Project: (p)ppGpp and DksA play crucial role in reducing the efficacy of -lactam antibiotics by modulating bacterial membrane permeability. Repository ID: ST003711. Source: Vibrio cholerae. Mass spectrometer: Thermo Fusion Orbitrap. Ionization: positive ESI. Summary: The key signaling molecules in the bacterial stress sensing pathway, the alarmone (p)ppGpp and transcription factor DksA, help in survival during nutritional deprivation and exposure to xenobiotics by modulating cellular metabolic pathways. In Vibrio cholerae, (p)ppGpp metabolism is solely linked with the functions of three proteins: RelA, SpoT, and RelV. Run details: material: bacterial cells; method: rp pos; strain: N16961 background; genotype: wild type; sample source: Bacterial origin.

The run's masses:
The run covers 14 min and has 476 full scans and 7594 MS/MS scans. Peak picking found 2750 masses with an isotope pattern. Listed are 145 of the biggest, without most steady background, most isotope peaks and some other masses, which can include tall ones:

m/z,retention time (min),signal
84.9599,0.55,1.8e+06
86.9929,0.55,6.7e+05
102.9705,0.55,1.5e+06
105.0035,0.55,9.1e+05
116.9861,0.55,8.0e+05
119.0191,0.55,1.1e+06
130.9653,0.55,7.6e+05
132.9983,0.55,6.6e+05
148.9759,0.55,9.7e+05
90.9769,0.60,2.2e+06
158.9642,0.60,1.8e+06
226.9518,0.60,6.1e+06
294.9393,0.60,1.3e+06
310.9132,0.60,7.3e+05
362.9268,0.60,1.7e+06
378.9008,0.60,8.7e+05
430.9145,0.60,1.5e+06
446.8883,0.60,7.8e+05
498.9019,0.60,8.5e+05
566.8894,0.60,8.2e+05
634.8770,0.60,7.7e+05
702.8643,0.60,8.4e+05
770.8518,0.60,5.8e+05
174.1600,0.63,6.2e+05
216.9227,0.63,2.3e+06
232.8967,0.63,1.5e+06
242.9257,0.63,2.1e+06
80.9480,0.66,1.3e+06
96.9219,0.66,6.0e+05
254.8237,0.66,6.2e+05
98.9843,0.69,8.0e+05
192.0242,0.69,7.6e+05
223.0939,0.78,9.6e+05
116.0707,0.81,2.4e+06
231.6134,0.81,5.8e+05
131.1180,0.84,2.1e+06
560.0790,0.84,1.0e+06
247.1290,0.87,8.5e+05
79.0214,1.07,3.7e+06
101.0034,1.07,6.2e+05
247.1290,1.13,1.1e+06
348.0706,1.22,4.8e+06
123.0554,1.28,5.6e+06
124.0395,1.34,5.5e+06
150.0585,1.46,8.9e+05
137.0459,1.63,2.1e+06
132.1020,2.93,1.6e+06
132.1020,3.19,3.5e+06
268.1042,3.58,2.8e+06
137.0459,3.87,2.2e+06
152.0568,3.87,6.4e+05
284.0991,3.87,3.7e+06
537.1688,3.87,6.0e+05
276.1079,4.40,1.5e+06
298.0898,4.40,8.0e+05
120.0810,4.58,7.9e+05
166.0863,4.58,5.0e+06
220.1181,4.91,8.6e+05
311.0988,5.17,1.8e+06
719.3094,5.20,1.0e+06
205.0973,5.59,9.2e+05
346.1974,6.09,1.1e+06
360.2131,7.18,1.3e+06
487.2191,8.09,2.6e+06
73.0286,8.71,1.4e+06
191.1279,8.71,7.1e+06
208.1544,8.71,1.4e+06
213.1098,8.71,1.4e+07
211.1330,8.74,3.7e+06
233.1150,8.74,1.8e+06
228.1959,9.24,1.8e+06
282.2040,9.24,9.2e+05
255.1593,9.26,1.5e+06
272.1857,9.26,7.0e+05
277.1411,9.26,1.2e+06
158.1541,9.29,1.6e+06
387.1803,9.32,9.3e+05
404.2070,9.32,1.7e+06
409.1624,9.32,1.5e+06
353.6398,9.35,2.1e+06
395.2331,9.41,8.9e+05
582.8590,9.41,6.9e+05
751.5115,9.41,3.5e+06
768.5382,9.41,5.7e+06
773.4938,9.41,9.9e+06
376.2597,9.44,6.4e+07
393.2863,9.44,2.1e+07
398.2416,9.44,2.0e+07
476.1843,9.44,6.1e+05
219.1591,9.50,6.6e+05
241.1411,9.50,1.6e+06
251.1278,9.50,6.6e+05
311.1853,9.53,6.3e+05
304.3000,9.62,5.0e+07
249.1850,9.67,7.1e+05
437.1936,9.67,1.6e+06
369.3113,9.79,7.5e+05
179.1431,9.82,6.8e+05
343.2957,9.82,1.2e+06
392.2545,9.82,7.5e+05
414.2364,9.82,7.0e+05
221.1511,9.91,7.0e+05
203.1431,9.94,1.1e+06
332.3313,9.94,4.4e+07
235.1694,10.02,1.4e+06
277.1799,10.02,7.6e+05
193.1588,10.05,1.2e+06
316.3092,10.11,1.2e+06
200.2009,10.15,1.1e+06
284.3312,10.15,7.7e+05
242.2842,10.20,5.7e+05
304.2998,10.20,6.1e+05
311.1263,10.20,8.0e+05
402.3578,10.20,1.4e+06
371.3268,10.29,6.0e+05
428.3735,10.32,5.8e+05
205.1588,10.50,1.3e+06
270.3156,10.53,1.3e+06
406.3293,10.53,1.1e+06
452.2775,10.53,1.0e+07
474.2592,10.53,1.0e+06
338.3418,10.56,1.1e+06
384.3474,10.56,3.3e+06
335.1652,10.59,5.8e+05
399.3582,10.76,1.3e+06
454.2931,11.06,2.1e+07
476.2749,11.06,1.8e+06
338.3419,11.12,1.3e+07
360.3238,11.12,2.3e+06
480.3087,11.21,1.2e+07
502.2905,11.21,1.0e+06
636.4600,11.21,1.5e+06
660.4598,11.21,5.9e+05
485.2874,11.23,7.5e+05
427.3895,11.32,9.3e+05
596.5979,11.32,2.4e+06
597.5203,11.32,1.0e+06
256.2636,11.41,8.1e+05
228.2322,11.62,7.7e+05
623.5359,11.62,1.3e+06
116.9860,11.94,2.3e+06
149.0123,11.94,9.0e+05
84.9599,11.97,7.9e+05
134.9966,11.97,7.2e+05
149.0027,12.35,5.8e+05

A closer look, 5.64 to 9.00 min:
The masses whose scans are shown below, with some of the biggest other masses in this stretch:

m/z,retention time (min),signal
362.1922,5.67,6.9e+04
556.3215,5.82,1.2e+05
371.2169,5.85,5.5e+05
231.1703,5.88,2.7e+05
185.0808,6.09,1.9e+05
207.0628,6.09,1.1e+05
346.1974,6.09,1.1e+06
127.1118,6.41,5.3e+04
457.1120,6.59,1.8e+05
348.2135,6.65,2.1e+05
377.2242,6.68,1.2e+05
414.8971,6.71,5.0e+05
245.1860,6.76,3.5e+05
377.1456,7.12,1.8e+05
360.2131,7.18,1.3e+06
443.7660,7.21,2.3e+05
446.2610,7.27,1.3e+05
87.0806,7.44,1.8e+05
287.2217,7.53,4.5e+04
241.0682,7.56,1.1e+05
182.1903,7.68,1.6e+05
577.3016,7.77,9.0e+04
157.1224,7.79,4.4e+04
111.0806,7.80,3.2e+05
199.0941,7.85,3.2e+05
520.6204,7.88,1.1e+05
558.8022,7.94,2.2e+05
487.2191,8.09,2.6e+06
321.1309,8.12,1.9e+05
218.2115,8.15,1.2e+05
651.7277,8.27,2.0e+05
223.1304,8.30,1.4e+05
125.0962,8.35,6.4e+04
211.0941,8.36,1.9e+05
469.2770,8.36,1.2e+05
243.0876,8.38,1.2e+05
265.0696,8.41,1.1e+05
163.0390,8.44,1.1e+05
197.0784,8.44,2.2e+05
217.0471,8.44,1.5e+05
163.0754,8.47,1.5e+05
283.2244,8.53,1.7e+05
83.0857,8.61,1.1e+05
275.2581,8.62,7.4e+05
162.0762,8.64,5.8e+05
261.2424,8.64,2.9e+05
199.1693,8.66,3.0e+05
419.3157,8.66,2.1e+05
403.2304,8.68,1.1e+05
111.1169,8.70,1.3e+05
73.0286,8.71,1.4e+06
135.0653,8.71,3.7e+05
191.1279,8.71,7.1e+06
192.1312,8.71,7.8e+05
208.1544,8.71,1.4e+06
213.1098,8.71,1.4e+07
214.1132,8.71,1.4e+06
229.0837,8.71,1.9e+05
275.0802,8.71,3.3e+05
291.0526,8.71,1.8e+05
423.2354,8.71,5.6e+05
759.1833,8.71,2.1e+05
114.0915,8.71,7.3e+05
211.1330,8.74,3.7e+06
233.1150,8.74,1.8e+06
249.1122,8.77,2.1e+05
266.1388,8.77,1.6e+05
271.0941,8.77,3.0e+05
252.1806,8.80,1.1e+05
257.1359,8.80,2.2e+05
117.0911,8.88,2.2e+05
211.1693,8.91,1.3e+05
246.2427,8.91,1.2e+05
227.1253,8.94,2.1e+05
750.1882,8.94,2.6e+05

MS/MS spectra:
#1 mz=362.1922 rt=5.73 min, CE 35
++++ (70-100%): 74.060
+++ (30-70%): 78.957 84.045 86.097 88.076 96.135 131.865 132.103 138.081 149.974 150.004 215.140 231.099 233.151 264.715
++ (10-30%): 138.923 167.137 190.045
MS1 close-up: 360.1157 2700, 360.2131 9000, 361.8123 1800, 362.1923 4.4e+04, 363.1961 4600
Composition C15H28N3O7+; not identified further.
Possible structures for C15H27N3O7 [M+H]+ (probability): Glu-Thr-Leu, CC(C)CC(NC(=O)C(NC(=O)C(N)CCC(=O)O)C(C)O)C(=O)O: 0.13 | Glu-Thr-Ile, CCC(C)C(NC(=O)C(NC(=O)C(N)CCC(=O)O)C(C)O)C(=O)O: 0.10 | not listed: 0.77
Peak assignments: 74.060: C3H8NO+ | 84.045: C4H6NO+ | 86.097: C5H12N+ | 88.076: C4H10NO+ | 132.103: C6H14NO2+ | 150.004: C3H4NO6+ | 215.140: C10H19N2O3+ | 231.099: C9H15N2O5+ | 233.151: C10H21N2O4+

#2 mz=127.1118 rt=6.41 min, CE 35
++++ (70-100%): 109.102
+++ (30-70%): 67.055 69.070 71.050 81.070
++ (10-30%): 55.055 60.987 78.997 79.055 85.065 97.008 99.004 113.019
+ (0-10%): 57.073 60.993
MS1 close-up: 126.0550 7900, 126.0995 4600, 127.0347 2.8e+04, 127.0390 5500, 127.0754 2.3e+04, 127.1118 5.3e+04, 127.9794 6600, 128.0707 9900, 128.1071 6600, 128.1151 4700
Ion C8H15O+, likely [M+H]+ of C8H14O; structure open. The spectrum may be mixed.
Peak assignments: 55.055: C4H7+ (C4H8O lost) | 67.055: C5H7+ (C3H8O lost) | 69.070: C5H9+ (C3H6O lost) | 71.050: C4H7O+ (C4H8 lost) | 79.055: C6H7+ | 81.070: C6H9+ (C2H6O lost) | 85.065: C5H9O+ (C3H6 lost) | 109.102: C8H13+ (H2O lost)

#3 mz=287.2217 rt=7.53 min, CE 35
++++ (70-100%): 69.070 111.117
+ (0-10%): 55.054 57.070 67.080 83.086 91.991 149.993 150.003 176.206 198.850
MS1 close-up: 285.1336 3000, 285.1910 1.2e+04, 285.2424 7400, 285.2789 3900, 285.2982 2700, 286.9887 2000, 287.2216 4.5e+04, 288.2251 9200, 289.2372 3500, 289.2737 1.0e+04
Tentatively 2,2,4-Trimethyl-1,3-pentadienol diisobutyrate, CC(C)C(=O)OCC(C)(C)C(OC(=O)C(C)C)C(C)C (C16H30O4, [M+H]+). Likely class: Carboxylic acids and derivatives.
Possible structures for C16H30O4 [M+H]+ (probability): 2,2,4-Trimethyl-1,3-pentadienol diisobutyrate, CC(C)C(=O)OCC(C)(C)C(OC(=O)C(C)C)C(C)C: 0.52 | not listed: 0.48
Peak assignments: 55.054: C4H7+ | 57.070: C4H9+ | 69.070: C5H9+ | 111.117: C8H15+

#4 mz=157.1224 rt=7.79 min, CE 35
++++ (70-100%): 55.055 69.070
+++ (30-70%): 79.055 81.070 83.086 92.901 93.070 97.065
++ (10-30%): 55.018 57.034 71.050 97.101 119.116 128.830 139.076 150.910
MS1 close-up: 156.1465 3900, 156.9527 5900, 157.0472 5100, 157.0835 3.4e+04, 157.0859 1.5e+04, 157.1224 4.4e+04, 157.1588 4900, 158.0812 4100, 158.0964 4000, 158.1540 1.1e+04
Ion C9H17O2+, likely [M+H]+ of C9H16O2; structure open. Likely class: Lactones.
Possible structures for C9H16O2 [M+H]+ (probability): Hept-trans-2-en-1-yl acetate, CCCCC=CCOC(C)=O: 0.07 | hex-2-en-1-yl propanoate, CCCC=CCOC(=O)CC: 0.06 | Delta-nonalactone, CCCCC1CCCC(=O)O1: 0.04 | Allyl hexanoate, C=CCOC(=O)CCCCC: 0.03 | not listed: 0.80
Peak assignments: 55.018: C3H3O+ | 55.055: C4H7+ | 57.034: C3H5O+ | 69.070: C5H9+ (C4H8O2 lost) | 71.050: C4H7O+ (C5H10O lost) | 79.055: C6H7+ | 81.070: C6H9+ (C3H8O2 lost) | 83.086: C6H11+ (C3H6O2 lost) | 93.070: C7H9+ | 97.065: C6H9O+ (C3H8O lost) | 97.101: C7H13+ (C2H4O2 lost)

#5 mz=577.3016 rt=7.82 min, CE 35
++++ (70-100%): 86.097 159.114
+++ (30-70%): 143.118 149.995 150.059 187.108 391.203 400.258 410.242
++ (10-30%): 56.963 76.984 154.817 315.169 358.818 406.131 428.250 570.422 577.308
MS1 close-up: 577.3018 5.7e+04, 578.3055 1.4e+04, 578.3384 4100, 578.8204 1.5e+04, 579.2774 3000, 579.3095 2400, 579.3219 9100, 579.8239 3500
Ion C24H45N6O8S+, likely [M+H]+ of C24H44N6O8S; structure open. Likely class: Carboxylic acids and derivatives.
Peak assignments: 86.097: C5H12N+ | 143.118: C7H15N2O+ | 150.059: C5H12NO2S+ | 159.114: C7H15N2O2+ | 187.108: C8H15N2O3+ | 315.169: C15H25NO6+• | 391.203: C16H31N4O5S+ | 400.258: C18H34N5O5+ | 406.131: C15H24N3O8S+ | 410.242: C19H32N5O5+ | 577.308: precursor

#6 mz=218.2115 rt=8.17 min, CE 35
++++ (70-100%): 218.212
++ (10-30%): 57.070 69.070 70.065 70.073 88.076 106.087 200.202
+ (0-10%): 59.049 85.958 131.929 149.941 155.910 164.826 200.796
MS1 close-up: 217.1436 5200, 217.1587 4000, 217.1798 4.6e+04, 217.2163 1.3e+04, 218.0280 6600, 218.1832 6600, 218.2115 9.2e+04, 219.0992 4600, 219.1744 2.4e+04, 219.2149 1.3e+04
Composition C12H28NO2+; not identified further.
Possible structures (probability): 2-[2-hydroxyethyl(octyl)amino]ethanol, CCCCCCCCN(CCO)CCO as [M+H]+: 0.09 | Dodecanoic acid, CCCCCCCCCCCC(=O)O as [M+NH4]+: 0.06 | not listed: 0.85
Peak assignments: 57.070: C4H9+ | 59.049: C3H7O+ | 69.070: C5H9+ | 70.065: C4H8N+ | 88.076: C4H10NO+ | 106.087: C4H12NO2+ | 200.202: C12H26NO+ (H2O lost) | 218.212: precursor

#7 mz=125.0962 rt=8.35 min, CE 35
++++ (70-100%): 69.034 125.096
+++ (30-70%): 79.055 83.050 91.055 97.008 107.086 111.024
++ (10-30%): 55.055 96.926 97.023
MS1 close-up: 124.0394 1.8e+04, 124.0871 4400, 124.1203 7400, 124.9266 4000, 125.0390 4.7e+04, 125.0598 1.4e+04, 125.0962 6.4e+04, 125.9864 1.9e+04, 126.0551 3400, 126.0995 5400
Composition C8H13O+; not identified further.
Possible structures for C8H12O [M+H]+ (probability): 3,4,4-Trimethyl-2-cyclopenten-1-one, CC1=CC(=O)CC1(C)C: 0.09 | 3,4-dimethylcyclohex-2-en-1-one, CC1=CC(=O)CCC1C: 0.03 | not listed: 0.88
Peak assignments: 55.055: C4H7+ (C4H6O lost) | 69.034: C4H5O+ (C4H8 lost) | 79.055: C6H7+ (C2H6O lost) | 83.050: C5H7O+ (C3H6 lost) | 91.055: C7H7+ | 107.086: C8H11+ (H2O lost) | 125.096: precursor

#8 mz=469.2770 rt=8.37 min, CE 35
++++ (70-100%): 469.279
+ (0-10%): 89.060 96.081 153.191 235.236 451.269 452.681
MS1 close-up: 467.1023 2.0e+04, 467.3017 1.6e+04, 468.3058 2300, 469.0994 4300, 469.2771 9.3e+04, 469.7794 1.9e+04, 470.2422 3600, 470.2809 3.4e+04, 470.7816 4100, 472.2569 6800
Tentatively O=C(O)CCCCCNc1nc(NCCCCCC(=O)O)nc(NCCCCCC(=O)O)n1 (C21H36N6O6, [M+H]+).
Possible structures for C21H36N6O6 [M+H]+ (probability): O=C(O)CCCCCNc1nc(NCCCCCC(=O)O)nc(NCCCCCC(=O)O)n1: 0.65 | not listed: 0.35
Peak assignments: 96.081: C6H10N+ | 451.269: C21H35N6O5+ (H2O lost) | 469.279: precursor

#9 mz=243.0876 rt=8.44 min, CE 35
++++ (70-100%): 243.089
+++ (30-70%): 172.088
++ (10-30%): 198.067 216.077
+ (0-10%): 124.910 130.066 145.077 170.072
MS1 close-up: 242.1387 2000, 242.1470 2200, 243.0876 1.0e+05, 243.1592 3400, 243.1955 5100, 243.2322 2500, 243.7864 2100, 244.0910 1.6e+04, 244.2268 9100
C12H10N4O2, seen as [M+H]+. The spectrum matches lumichrome, n1c2cc(C)c(C)cc2nc2c(O)nc(O)nc12 (MSI level 2). Belongs to Organoheterocyclic compounds / Pteridines and derivatives.
Peak assignments: 130.066: C9H8N+ | 145.077: C9H9N2+ (C3H2N2O2 lost) | 170.072: C10H8N3+ (C2H3NO2 lost) | 172.088: C10H10N3+ (C2HNO2 lost) | 198.067: C11H8N3O+ (CH3NO lost) | 216.077: C11H10N3O2+ (HCN lost) | 243.089: precursor

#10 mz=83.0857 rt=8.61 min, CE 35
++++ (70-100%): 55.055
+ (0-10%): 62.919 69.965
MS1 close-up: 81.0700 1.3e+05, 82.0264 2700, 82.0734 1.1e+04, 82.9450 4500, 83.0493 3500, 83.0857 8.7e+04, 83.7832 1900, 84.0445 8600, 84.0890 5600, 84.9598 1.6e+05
Composition C6H11+; not identified further.
Peak assignments: 55.055: C4H7+ (C2H4 lost)

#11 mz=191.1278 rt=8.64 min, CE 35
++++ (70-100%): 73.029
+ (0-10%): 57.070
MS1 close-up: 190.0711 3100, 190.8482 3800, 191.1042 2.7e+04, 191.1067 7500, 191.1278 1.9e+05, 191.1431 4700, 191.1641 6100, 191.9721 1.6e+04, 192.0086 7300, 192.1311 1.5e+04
Ion C9H19O4+, likely [M+H]+ of C9H18O4; structure open. Likely class: Carboxylic acids and derivatives.
Possible structures for C9H18O4 [M+H]+ (probability): 2-(2-butoxyethoxy)ethyl formate, CCCCOCCOCCOC=O: 0.26 | not listed: 0.74
Peak assignments: 57.070: C4H9+ | 73.029: C3H5O2+

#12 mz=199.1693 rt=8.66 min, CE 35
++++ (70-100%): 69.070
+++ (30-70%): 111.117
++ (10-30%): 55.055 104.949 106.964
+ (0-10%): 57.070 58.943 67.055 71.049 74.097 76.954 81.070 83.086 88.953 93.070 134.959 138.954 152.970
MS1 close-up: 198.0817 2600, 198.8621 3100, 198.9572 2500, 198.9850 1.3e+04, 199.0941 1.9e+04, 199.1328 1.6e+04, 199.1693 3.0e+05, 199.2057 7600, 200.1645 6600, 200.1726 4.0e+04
Composition C12H23O2+; not identified further.
Peak assignments: 55.055: C4H7+ | 69.070: C5H9+ | 71.049: C4H7O+ | 83.086: C6H11+ | 111.117: C8H15+ (C4H8O2 lost)

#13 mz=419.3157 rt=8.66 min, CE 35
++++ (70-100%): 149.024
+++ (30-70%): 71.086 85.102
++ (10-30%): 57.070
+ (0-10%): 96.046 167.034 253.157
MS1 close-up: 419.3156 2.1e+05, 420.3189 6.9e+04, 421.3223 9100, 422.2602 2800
Best formula C26H42O4 as [M+H]+; not identified further.
Peak assignments: 57.070: C4H9+ | 71.086: C5H11+ | 85.102: C6H13+ | 149.024: C8H5O3+ | 167.034: C8H7O4+

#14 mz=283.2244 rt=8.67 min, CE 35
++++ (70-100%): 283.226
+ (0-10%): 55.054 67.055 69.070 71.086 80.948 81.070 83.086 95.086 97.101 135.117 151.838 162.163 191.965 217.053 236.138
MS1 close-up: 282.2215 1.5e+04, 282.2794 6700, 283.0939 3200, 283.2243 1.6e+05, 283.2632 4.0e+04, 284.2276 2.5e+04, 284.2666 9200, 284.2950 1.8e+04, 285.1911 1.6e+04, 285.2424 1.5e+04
Ion C15H32NaO3+, likely [M+Na]+ of C15H32O3; structure open. Likely class: Organooxygen compounds. This ion alone may not settle the call.
Peak assignments: 55.054: C4H7+ | 67.055: C5H7+ | 69.070: C5H9+ | 71.086: C5H11+ | 81.070: C6H9+ | 83.086: C6H11+ | 95.086: C7H11+ | 97.101: C7H13+ | 135.117: C10H15+ | 283.226: precursor

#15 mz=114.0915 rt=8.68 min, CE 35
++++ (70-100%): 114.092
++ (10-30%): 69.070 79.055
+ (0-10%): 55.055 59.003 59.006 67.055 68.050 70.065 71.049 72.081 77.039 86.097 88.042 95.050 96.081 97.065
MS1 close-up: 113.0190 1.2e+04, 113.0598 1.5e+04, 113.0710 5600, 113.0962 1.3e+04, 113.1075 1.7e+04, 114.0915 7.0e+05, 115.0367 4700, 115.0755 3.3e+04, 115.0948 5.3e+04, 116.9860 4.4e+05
Composition C6H12NO+; not identified further.
Peak assignments: 55.055: C4H7+ (C2H5NO lost) | 67.055: C5H7+ (CH5NO lost) | 68.050: C4H6N+ (C2H6O lost) | 69.070: C5H9+ (CH3NO lost) | 70.065: C4H8N+ (C2H4O lost) | 71.049: C4H7O+ (C2H5N lost) | 72.081: C4H10N+ (C2H2O lost) | 79.055: C6H7+ (H2O + NH3 lost) | 86.097: C5H12N+ (CO lost) | 96.081: C6H10N+ (H2O lost) | 97.065: C6H9O+ (NH3 lost) | 114.092: precursor

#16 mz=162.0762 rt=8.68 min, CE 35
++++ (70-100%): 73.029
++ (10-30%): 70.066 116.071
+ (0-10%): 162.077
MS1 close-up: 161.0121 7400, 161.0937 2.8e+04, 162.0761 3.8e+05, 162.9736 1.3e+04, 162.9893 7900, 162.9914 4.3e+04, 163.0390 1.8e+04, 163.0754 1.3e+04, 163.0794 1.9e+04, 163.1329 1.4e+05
Composition C6H12NO4+; not identified further.
Peak assignments: 70.066: C4H8N+ (C2H4O4 lost) | 73.029: C3H5O2+ (C3H7NO2 lost) | 116.071: C5H10NO2+ (CH2O2 lost) | 162.077: precursor

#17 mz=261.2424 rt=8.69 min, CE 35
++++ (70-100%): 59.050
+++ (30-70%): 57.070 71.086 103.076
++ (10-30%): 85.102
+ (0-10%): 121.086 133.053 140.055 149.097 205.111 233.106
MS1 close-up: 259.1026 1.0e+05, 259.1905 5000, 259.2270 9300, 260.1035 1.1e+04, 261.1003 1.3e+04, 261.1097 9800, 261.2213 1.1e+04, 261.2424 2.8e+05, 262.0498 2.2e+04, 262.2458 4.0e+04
Ion C15H33O3+, likely [M+H]+ of C15H32O3; structure open. Likely class: Organooxygen compounds.
Possible structures for C15H32O3 [M+H]+ (probability): 1-[2-(2-methoxyethoxy)ethoxy]decane, CCCCCCCCCCOCCOCCOC: 0.45 | not listed: 0.55
Peak assignments: 57.070: C4H9+ | 59.050: C3H7O+ | 71.086: C5H11+ | 85.102: C6H13+ | 103.076: C5H11O2+

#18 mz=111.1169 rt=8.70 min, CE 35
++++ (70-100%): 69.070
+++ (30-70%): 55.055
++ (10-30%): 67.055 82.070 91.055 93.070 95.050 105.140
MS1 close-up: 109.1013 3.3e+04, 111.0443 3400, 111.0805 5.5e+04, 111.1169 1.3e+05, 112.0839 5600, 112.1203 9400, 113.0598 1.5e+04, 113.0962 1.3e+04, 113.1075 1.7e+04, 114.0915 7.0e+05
Composition C8H15+; not identified further.
Peak assignments: 55.055: C4H7+ (C4H8 lost) | 67.055: C5H7+ (C3H8 lost) | 69.070: C5H9+ (C3H6 lost)

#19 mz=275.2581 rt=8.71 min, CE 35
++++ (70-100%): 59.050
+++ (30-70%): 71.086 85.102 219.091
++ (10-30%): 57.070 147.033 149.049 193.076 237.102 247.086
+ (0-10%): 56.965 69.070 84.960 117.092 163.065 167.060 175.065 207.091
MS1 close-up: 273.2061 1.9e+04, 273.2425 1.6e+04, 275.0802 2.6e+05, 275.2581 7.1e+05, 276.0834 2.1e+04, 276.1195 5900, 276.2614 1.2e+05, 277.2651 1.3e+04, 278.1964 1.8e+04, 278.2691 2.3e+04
Ion C16H35O3+, likely [M+H]+ of C16H34O3; structure open.
Possible structures for C16H34O3 [M+H]+ (probability): 1-(1-decoxypropan-2-yloxy)propan-2-ol, CCCCCCCCCCOCC(C)OCC(C)O: 0.15 | not listed: 0.85
Peak assignments: 57.070: C4H9+ | 59.050: C3H7O+ | 69.070: C5H9+ | 71.086: C5H11+ | 85.102: C6H13+ | 117.092: C6H13O2+

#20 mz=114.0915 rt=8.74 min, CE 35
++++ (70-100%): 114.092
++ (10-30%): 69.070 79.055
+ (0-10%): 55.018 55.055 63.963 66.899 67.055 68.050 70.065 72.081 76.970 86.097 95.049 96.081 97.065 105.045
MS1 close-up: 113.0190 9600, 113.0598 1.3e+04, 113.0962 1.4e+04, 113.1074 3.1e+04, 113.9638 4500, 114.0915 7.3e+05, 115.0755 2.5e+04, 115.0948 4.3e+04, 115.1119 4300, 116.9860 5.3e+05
Composition C6H12NO+; not identified further.
Peak assignments: 55.018: C3H3O+ (C3H9N lost) | 55.055: C4H7+ (C2H5NO lost) | 67.055: C5H7+ (CH5NO lost) | 68.050: C4H6N+ (C2H6O lost) | 69.070: C5H9+ (CH3NO lost) | 70.065: C4H8N+ (C2H4O lost) | 72.081: C4H10N+ (C2H2O lost) | 79.055: C6H7+ (H2O + NH3 lost) | 86.097: C5H12N+ (CO lost) | 96.081: C6H10N+ (H2O lost) | 97.065: C6H9O+ (NH3 lost) | 114.092: precursor

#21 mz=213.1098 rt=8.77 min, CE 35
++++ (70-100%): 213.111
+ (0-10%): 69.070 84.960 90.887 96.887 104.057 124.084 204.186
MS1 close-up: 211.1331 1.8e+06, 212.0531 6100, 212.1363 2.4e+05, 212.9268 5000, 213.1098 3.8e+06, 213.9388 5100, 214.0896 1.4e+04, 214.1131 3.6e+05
Elutes with scan 11, and together they fit one molecule, C9H18O4, as [M+H]+ there and [M+Na]+ here. The ion is then C9H18NaO4+.

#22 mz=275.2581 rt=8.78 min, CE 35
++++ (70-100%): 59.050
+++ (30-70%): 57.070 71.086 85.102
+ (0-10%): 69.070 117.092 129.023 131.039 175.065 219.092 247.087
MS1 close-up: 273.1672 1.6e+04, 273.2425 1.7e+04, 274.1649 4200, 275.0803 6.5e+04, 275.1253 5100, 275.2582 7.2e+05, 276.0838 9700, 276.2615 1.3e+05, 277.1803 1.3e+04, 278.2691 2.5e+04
Ion C16H35O3+, likely [M+H]+ of C16H34O3; structure open.
Possible structures for C16H34O3 [M+H]+ (probability): 1-(1-decoxypropan-2-yloxy)propan-2-ol, CCCCCCCCCCOCC(C)OCC(C)O: 0.11 | CC(C)CCCC(C)CCOCC(C)OCC(C)O (in silico): 0.08 | not listed: 0.81
Peak assignments: 57.070: C4H9+ | 59.050: C3H7O+ | 71.086: C5H11+ | 85.102: C6H13+ | 117.092: C6H13O2+

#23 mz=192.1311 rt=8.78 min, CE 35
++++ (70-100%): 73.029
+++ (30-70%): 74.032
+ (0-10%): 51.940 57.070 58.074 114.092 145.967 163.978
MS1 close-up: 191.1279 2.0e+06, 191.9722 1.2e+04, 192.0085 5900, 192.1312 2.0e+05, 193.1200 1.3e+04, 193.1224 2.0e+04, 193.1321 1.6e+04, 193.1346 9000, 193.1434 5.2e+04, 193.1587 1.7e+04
Ion C9H19O4+, likely [M+H]+ of C9H18O4; structure open. The selected precursor is its M+1 isotope peak.

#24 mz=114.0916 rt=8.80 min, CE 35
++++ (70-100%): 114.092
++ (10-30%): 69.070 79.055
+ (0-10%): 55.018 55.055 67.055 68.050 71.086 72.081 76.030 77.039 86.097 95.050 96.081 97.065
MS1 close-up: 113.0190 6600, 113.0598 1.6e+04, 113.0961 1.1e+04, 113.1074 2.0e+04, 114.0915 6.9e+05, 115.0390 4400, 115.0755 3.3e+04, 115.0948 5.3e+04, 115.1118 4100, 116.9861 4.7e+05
Composition C6H12NO+; not identified further.
Peak assignments: 55.018: C3H3O+ (C3H9N lost) | 55.055: C4H7+ (C2H5NO lost) | 67.055: C5H7+ (CH5NO lost) | 68.050: C4H6N+ (C2H6O lost) | 69.070: C5H9+ (CH3NO lost) | 71.086: C5H11+ (HNCO lost) | 72.081: C4H10N+ (C2H2O lost) | 79.055: C6H7+ (H2O + NH3 lost) | 86.097: C5H12N+ (CO lost) | 96.081: C6H10N+ (H2O lost) | 97.065: C6H9O+ (NH3 lost) | 114.092: precursor

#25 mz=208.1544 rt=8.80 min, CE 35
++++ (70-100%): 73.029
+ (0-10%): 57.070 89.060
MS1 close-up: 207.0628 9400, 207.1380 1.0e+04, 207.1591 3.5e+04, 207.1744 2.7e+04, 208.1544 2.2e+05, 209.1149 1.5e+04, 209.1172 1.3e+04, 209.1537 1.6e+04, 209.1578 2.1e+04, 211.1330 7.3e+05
Comes out with scan 11, and together they fit one molecule, C9H18O4, as [M+H]+ there and [M+NH4]+ here. That would make the ion C9H22NO4+.
Peak assignments: 73.029: C3H5O2+

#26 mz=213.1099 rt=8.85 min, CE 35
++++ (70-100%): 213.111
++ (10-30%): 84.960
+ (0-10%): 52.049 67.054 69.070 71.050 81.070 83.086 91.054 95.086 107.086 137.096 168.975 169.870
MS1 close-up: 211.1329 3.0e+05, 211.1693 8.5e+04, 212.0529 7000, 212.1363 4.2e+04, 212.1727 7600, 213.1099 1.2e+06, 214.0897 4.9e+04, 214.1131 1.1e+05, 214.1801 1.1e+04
This mass peaks at the same time as that of scan 11, and the two masses fit one molecule, C9H18O4, as [M+H]+ there and [M+Na]+ here. So this ion is probably C9H18NaO4+.

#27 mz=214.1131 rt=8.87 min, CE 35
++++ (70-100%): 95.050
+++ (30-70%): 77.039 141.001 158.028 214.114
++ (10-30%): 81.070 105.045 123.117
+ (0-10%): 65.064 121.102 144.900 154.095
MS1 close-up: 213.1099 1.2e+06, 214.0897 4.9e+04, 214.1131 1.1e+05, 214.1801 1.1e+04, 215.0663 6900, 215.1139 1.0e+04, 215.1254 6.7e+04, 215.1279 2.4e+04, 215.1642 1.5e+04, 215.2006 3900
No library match. No formula scored well.

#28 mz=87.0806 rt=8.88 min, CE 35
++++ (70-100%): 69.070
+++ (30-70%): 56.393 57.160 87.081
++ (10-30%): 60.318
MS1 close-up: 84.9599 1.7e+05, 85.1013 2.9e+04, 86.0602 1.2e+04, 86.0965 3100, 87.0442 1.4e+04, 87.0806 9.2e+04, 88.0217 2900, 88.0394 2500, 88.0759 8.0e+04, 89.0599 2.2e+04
Composition C5H11O+; not identified further. This scan alone may not settle the call.
Possible structures for C5H10O [M+H]+ (probability): Cyclopentanol, OC1CCCC1: 0.13 | 2-methyl-3-buten-2-ol, C=CC(C)(C)O: 0.06 | not listed: 0.81
Peak assignments: 69.070: C5H9+ (H2O lost) | 87.081: precursor

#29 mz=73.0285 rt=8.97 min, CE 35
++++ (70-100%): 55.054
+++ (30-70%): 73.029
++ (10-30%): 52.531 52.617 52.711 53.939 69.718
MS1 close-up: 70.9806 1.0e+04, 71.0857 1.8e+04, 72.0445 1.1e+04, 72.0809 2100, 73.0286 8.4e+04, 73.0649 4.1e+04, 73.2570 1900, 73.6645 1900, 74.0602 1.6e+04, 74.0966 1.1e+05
This mass peaks at the same time as that of scan 11, whose fragments include this mass, so it may be a piece broken off in the ion source. Without that clue: Composition C3H5O2+; not identified further. May be an in-source fragment. Some main peaks are unassigned, so the spectrum may be mixed.

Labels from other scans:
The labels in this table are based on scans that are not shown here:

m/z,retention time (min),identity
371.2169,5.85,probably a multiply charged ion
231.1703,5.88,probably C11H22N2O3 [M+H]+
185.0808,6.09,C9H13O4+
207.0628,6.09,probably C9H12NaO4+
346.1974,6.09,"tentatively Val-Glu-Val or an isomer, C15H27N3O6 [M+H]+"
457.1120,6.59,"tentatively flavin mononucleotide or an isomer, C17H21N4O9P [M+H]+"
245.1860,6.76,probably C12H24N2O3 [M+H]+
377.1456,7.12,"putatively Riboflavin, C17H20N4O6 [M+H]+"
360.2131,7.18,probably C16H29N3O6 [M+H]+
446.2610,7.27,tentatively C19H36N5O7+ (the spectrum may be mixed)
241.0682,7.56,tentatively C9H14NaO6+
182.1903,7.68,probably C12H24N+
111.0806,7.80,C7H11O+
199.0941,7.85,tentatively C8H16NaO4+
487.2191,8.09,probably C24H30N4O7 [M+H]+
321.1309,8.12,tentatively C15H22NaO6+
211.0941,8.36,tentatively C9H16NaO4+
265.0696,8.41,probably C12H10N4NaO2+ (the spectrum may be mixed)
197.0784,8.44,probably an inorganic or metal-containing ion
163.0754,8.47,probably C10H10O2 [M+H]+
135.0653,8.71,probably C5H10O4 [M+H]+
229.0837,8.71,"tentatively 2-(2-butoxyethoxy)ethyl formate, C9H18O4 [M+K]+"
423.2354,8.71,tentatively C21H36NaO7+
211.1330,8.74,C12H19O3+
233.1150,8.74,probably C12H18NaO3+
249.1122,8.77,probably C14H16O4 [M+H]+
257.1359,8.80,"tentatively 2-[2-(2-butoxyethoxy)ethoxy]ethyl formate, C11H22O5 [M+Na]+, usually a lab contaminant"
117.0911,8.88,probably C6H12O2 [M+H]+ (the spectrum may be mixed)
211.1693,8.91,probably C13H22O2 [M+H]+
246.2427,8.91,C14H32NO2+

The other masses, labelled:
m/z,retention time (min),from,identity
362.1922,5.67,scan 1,C15H28N3O7+
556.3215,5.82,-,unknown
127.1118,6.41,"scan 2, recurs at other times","probably C8H14O [M+H]+ (the spectrum may be mixed) (perhaps background, or a peak's tail)"
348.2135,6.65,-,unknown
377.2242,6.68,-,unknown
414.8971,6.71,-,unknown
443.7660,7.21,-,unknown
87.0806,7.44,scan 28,probably C5H11O+
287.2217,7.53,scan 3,"tentatively 2,2,4-Trimethyl-1,3-pentadienol diisobutyrate, C16H30O4 [M+H]+, usually a lab contaminant"
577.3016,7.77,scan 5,probably C24H44N6O8S [M+H]+
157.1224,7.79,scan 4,probably C9H16O2 [M+H]+
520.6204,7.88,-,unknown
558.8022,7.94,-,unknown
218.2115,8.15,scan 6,C12H28NO2+
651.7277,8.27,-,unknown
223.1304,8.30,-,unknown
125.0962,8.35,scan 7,C8H13O+
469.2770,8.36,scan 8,"tentatively O=C(O)CCCCCNc1nc(NCCCCCC(=O)O)nc(NCCCCCC(=O)O)n1, C21H36N6O6 [M+H]+, usually a lab contaminant"
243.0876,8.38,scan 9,"putatively lumichrome, C12H10N4O2 [M+H]+"
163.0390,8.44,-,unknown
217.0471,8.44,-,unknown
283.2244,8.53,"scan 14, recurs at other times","probably C15H32O3 [M+Na]+ (perhaps background, or a peak's tail)"
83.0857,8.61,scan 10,C6H11+
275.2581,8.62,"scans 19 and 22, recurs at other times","probably C16H34O3 [M+H]+ (perhaps background, or a peak's tail)"
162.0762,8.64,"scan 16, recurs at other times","C6H12NO4+ (perhaps background, or a peak's tail)"
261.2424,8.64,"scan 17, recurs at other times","probably C15H32O3 [M+H]+ (perhaps background, or a peak's tail)"
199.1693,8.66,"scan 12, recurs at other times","C12H23O2+ (perhaps background, or a peak's tail)"
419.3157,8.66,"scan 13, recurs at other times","probably C26H42O4 [M+H]+ (perhaps background, or a peak's tail)"
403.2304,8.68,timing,probably [2M+Na]+ of the molecule that gives 229.0837 (tentatively 2-(2-butoxyethoxy)ethyl formate)
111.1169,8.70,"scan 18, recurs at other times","C8H15+ (perhaps background, or a peak's tail)"
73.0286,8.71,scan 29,probably C3H5O2+ (the spectrum may be mixed)
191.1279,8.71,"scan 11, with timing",probably [M+H]+ of the molecule that gives 229.0837 (tentatively 2-(2-butoxyethoxy)ethyl formate)
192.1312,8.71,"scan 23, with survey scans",probably an isotope peak of 191.1279
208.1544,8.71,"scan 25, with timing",probably [M+NH4]+ of the molecule that gives 229.0837 (tentatively 2-(2-butoxyethoxy)ethyl formate)
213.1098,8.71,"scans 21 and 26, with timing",probably [M+Na]+ of the molecule that gives 229.0837 (tentatively 2-(2-butoxyethoxy)ethyl formate)
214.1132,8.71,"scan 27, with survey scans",probably an isotope peak of 213.1098
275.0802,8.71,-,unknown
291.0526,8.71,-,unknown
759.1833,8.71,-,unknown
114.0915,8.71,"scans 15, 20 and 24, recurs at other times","C6H12NO+ (perhaps background, or a peak's tail)"
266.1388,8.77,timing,probably [M+NH4]+ of the molecule that gives 249.1122 (C14H16O4)
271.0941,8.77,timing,probably [M+Na]+ of the molecule that gives 249.1122 (C14H16O4)
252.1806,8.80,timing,"probably [M+NH4]+ of the molecule that gives 257.1359 (tentatively 2-[2-(2-butoxyethoxy)ethoxy]ethyl formate), usually a lab contaminant"
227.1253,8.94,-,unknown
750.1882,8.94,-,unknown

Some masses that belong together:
- At 8.71 min, 5 masses probably come from one molecule, tentatively 2-(2-butoxyethoxy)ethyl formate (C9H18O4): 229.0837 [M+K]+, 191.1279 [M+H]+, 213.1098 [M+Na]+, 208.1544 [M+NH4]+ and 403.2304 [2M+Na]+.
- At 8.77 min, 3 masses probably come from one molecule, C14H16O4: 249.1122 [M+H]+, 271.0941 [M+Na]+ and 266.1388 [M+NH4]+.
- At 8.80 min, 2 masses probably come from one molecule, tentatively 2-[2-(2-butoxyethoxy)ethoxy]ethyl formate (C11H22O5), usually a lab contaminant: 257.1359 [M+Na]+ and 252.1806 [M+NH4]+.